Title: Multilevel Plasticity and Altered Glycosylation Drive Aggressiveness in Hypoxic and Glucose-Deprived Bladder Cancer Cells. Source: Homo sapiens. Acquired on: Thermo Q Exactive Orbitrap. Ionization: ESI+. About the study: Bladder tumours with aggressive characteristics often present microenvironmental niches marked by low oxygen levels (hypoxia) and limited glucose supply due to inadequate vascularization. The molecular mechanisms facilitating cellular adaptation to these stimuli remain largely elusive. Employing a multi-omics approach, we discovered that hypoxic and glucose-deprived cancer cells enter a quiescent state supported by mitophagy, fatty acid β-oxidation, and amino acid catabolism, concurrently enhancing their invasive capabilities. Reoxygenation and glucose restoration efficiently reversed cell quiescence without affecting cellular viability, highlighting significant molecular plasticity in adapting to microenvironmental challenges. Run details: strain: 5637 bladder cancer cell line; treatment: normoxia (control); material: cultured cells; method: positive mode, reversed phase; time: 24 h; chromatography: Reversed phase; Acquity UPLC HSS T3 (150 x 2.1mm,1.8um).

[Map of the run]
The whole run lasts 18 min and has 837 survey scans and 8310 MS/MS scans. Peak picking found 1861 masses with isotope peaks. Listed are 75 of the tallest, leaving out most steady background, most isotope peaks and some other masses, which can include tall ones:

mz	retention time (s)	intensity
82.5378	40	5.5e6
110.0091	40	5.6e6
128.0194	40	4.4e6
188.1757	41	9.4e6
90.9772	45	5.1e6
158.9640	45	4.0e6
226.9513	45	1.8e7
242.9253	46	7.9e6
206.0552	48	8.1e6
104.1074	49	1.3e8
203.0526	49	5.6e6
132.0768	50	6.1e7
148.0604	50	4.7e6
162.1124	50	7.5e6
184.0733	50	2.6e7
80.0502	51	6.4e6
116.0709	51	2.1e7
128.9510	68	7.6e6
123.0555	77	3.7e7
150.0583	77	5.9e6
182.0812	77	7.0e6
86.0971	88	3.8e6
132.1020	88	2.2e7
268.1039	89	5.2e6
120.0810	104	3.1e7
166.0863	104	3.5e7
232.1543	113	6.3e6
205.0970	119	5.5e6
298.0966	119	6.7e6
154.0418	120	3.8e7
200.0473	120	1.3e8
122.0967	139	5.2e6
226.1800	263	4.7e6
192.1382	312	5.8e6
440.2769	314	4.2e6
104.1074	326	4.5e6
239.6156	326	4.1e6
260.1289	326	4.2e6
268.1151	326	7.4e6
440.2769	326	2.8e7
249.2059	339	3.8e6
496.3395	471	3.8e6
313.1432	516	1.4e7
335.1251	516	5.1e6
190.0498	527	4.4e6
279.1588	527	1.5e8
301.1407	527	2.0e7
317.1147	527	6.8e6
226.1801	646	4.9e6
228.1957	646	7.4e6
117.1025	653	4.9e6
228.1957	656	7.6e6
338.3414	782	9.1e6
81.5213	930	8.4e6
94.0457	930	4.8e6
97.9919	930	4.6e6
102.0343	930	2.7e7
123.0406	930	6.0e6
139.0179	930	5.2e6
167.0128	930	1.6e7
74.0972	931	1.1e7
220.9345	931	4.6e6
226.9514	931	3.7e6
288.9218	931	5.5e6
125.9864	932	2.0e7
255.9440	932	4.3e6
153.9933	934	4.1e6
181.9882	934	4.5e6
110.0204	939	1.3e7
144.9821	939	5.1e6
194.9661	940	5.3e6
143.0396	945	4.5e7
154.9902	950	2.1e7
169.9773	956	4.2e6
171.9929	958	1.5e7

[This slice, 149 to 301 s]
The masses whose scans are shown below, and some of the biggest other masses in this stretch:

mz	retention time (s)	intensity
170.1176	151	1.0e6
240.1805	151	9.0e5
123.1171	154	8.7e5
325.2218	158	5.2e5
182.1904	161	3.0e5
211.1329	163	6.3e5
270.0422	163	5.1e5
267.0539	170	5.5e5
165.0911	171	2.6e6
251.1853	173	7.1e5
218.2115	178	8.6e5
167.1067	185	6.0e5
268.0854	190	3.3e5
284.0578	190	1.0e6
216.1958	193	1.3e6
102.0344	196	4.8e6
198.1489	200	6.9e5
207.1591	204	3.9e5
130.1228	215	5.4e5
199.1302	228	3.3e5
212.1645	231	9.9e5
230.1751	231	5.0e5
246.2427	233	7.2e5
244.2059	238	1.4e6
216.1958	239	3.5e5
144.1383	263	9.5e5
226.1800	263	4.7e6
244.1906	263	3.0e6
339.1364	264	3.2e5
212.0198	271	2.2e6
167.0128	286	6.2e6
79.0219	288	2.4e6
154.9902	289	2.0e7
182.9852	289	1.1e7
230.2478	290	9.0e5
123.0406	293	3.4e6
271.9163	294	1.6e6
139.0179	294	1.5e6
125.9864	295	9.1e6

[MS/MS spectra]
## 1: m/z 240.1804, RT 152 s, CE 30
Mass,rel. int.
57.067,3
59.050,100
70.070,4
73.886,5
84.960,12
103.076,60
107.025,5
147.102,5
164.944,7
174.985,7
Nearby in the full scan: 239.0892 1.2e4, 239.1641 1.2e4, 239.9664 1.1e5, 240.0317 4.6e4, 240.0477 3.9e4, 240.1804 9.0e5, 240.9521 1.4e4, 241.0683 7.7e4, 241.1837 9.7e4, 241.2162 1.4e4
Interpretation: Tetraglyme, COCCOCCOCCOCCOC; C10H22O5, [M+NH4]+. No standard was run. Class: Organooxygen compounds.
Ranked candidates for C10H22O5 [M+NH4]+:
  0.94 Tetraglyme, COCCOCCOCCOCCOC
  0.06 not listed
Peak formulas, by exact mass:
  59.050: C3H7O+
  103.076: C5H11O2+ from *CCOCCOC
  147.102: C7H15O3+ from *CCOCCOCCOC

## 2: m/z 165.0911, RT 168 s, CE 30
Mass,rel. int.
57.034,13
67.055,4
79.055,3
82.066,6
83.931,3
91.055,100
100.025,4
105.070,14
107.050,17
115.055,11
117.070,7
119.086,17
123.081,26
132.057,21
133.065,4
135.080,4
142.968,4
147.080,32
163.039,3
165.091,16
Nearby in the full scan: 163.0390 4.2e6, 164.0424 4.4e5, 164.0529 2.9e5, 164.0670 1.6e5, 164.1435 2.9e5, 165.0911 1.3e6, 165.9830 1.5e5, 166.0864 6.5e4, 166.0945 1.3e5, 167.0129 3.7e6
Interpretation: C10H13O2+; most likely C10H12O2 as [M+H]+. No structure assigned.
Ranked candidates for C10H12O2 [M+H]+:
  0.29 p-Methoxy coumaryl alcohol, COc1ccc(C=CCO)cc1
  0.08 Eugenol, C=CCc1ccc(O)c(OC)c1
  0.63 not listed
Peak formulas, by exact mass:
  57.034: C3H5O+
  67.055: C5H7+ loss of C5H6O2
  91.055: C7H7+ loss of C3H6O2
  105.070: C8H9+ loss of C2H4O2
  107.050: C7H7O+ loss of C3H6O
  115.055: C9H7+
  117.070: C9H9+ loss of CH4O2
  119.086: C9H11+ loss of CH2O2
  123.081: C8H11O+ loss of C2H2O
  132.057: C9H8O+•
  135.080: C9H11O+ loss of CH2O
  147.080: C10H11O+ loss of H2O
  165.091: C10H13O2+ (precursor)

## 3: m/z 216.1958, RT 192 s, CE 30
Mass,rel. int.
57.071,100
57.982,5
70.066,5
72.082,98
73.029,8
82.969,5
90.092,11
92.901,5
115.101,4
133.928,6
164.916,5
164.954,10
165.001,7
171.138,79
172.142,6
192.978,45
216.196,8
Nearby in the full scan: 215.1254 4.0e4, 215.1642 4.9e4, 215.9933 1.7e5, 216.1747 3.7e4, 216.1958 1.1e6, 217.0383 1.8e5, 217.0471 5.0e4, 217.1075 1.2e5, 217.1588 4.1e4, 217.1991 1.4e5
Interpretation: C12H26NO2+; most likely C12H25NO2 as [M+H]+. No structure assigned.
Peak formulas, by exact mass:
  57.071: C4H9+
  70.066: C4H8N+
  72.082: C4H10N+
  73.029: C3H5O2+
  90.092: C4H12NO+
  171.138: C10H19O2+ loss of C2H7N
  216.196: C12H26NO2+ (precursor)

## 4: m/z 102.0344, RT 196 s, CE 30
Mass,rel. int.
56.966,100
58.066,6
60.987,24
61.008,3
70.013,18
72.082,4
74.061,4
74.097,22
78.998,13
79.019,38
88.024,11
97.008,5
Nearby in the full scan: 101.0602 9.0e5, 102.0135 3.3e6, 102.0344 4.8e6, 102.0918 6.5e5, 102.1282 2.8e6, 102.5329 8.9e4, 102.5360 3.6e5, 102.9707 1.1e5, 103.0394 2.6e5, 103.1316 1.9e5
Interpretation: No confident match or formula. The spectrum may be mixed.

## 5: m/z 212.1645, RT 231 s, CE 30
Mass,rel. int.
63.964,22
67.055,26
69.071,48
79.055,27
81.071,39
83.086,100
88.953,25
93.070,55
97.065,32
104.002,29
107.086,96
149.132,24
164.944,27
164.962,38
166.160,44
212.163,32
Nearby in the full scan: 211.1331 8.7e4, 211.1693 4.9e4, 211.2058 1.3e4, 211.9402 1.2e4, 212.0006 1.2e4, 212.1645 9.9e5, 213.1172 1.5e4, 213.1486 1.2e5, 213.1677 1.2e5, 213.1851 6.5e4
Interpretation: Ion formula C12H22NO2+; adduct and structure open.
Peak formulas, by exact mass:
  67.055: C5H7+
  69.071: C5H9+
  79.055: C6H7+
  81.071: C6H9+
  83.086: C6H11+
  93.070: C7H9+
  97.065: C6H9O+
  107.086: C8H11+
  149.132: C11H17+ loss of CH5NO2
  166.160: C11H20N+ loss of CH2O2
  212.163: C12H22NO2+ (precursor)

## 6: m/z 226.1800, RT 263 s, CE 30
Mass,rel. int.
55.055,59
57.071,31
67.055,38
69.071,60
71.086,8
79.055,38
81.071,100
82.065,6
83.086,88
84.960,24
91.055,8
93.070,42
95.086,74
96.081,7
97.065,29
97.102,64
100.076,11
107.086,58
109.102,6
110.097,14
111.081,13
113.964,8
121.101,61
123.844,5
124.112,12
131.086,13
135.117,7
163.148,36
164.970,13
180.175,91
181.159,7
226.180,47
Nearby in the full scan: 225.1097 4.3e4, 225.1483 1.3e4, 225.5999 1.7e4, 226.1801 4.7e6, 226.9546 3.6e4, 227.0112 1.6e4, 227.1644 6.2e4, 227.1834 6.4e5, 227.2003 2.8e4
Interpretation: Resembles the [M+H-H2O]+ spectrum of FA 13:1;O2 (m/z 227.1642); the precursor differs by +HN -O. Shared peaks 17, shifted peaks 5. Ion formula C13H24NO2+. Suggests O replaced by NH (such as acid to amide). Treat the relationship as a lead only.
Peak formulas, by exact mass:
  55.055: C4H7+
  57.071: C4H9+
  67.055: C5H7+
  69.071: C5H9+
  71.086: C5H11+
  79.055: C6H7+
  81.071: C6H9+
  82.065: C5H8N+
  83.086: C6H11+
  93.070: C7H9+
  95.086: C7H11+
  96.081: C6H10N+
  97.065: C6H9O+
  97.102: C7H13+
  100.076: C5H10NO+
  107.086: C8H11+
  109.102: C8H13+
  110.097: C7H12N+
  111.081: C7H11O+
  121.101: C9H13+
  124.112: C8H14N+
  135.117: C10H15+ loss of C3H9NO2
  163.148: C12H19+ loss of CH5NO2
  180.175: C12H22N+ loss of CH2O2
  181.159: C12H21O+ loss of CH3NO
  226.180: C13H24NO2+ (precursor)

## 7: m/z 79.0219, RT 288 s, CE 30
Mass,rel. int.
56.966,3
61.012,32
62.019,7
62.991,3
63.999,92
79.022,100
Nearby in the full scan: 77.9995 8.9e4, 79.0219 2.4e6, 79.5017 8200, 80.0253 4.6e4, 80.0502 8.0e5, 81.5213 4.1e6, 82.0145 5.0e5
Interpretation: Ion formula probably C2H7OS+.
Ranked candidates for C2H6OS [M+H]+:
  0.41 Dimethyl sulfoxide, C[S+](C)[O-]
  0.04 2-Mercaptoethanol, OCCS
  0.55 not listed
Peak formulas, by exact mass:
  61.012: C2H5S+ loss of H2O
  79.022: C2H7OS+ (precursor)

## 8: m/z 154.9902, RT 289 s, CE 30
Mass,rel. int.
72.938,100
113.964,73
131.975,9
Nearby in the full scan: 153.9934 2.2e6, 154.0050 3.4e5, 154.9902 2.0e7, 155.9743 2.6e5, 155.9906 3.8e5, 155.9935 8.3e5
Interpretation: Reads as inorganic or metal-containing ion.

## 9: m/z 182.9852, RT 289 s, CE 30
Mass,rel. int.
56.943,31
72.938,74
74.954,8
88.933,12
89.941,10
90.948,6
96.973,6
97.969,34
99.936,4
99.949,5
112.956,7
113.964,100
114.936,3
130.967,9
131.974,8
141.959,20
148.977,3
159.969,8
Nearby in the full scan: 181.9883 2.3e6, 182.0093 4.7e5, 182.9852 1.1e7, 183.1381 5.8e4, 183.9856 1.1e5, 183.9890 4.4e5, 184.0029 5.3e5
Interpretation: Reads as inorganic or metal-containing ion.

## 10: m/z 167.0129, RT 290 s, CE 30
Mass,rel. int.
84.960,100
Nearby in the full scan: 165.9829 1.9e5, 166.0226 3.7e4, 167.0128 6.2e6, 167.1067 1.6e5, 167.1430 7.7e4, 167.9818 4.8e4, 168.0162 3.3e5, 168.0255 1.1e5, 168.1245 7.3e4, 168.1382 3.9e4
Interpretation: Reads as inorganic or metal-containing ion.

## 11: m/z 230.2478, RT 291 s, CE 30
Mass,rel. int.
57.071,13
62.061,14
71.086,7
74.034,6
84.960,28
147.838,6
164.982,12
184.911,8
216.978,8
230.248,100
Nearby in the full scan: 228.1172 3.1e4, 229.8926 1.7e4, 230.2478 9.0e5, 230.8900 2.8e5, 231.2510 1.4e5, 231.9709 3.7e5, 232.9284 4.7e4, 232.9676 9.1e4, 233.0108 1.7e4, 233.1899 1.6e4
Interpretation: Ion formula probably C14H32NO+.

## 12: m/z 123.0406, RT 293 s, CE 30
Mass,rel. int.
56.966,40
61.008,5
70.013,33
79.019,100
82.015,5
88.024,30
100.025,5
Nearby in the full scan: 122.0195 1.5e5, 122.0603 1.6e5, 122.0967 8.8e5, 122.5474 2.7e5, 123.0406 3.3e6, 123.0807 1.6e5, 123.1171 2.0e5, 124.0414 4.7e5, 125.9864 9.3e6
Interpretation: Probably not a sample metabolite as such: magnesium adduct ion, MgC4H7N2O+.

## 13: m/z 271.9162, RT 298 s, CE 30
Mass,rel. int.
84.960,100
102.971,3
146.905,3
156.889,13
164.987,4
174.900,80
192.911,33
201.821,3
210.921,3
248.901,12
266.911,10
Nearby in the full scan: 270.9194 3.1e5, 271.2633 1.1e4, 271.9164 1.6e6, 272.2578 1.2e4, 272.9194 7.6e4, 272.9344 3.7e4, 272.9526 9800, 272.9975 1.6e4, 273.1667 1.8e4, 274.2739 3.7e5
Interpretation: Reads as inorganic or metal-containing ion.

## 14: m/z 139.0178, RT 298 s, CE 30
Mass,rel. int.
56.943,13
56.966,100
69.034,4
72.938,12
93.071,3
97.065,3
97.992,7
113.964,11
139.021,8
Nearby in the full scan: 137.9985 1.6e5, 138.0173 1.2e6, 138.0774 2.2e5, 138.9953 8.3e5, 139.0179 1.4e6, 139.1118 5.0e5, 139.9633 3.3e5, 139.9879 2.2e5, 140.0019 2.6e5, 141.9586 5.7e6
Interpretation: Reads as inorganic or metal-containing ion. The spectrum may be mixed.

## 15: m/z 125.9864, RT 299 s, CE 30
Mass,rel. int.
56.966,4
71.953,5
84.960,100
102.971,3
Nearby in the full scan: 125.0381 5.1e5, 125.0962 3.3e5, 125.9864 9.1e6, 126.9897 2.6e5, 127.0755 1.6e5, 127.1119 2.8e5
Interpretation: Reads as inorganic or metal-containing ion.

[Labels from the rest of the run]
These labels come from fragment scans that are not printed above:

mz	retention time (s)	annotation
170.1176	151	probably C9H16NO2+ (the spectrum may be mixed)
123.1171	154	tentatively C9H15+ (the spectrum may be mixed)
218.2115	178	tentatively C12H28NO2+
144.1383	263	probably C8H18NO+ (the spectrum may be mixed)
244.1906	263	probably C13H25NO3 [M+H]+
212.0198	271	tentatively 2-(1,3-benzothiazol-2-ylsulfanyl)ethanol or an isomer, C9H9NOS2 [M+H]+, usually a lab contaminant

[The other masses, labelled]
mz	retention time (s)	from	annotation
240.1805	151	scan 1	Tetraglyme, C10H22O5 [M+NH4]+, usually a lab contaminant
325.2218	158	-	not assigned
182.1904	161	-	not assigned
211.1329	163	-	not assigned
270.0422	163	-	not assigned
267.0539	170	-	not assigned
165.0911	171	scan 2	probably C10H12O2 [M+H]+
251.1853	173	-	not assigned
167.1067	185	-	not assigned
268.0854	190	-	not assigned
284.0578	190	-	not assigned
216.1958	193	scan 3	probably C12H25NO2 [M+H]+
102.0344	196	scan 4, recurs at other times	not assigned (perhaps background, or a peak's tail)
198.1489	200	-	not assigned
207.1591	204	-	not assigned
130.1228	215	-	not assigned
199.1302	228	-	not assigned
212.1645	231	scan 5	C12H22NO2+
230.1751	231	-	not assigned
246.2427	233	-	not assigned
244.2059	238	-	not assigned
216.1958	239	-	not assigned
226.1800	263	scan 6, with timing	probably [M+H-H2O]+ of the molecule that gives 244.1906 (C13H25NO3)
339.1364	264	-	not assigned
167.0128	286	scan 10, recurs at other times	probably an inorganic or metal-containing ion (perhaps background, or a peak's tail)
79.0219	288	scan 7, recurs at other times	tentatively C2H7OS+ (perhaps background, or a peak's tail)
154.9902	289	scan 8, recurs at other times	probably an inorganic or metal-containing ion (perhaps background, or a peak's tail)
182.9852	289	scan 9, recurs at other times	probably an inorganic or metal-containing ion (perhaps background, or a peak's tail)
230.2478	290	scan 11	tentatively C14H32NO+
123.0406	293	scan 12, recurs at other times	probably a magnesium adduct ion (perhaps background, or a peak's tail)
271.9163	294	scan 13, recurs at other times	probably an inorganic or metal-containing ion (perhaps background, or a peak's tail)
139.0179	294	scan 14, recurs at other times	probably an inorganic or metal-containing ion (perhaps background, or a peak's tail)
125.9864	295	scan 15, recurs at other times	probably an inorganic or metal-containing ion (perhaps background, or a peak's tail)

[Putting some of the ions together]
- At 263 s, 2 masses probably come from one molecule, C13H25NO3: 244.1906 [M+H]+ and 226.1800 [M+H-H2O]+.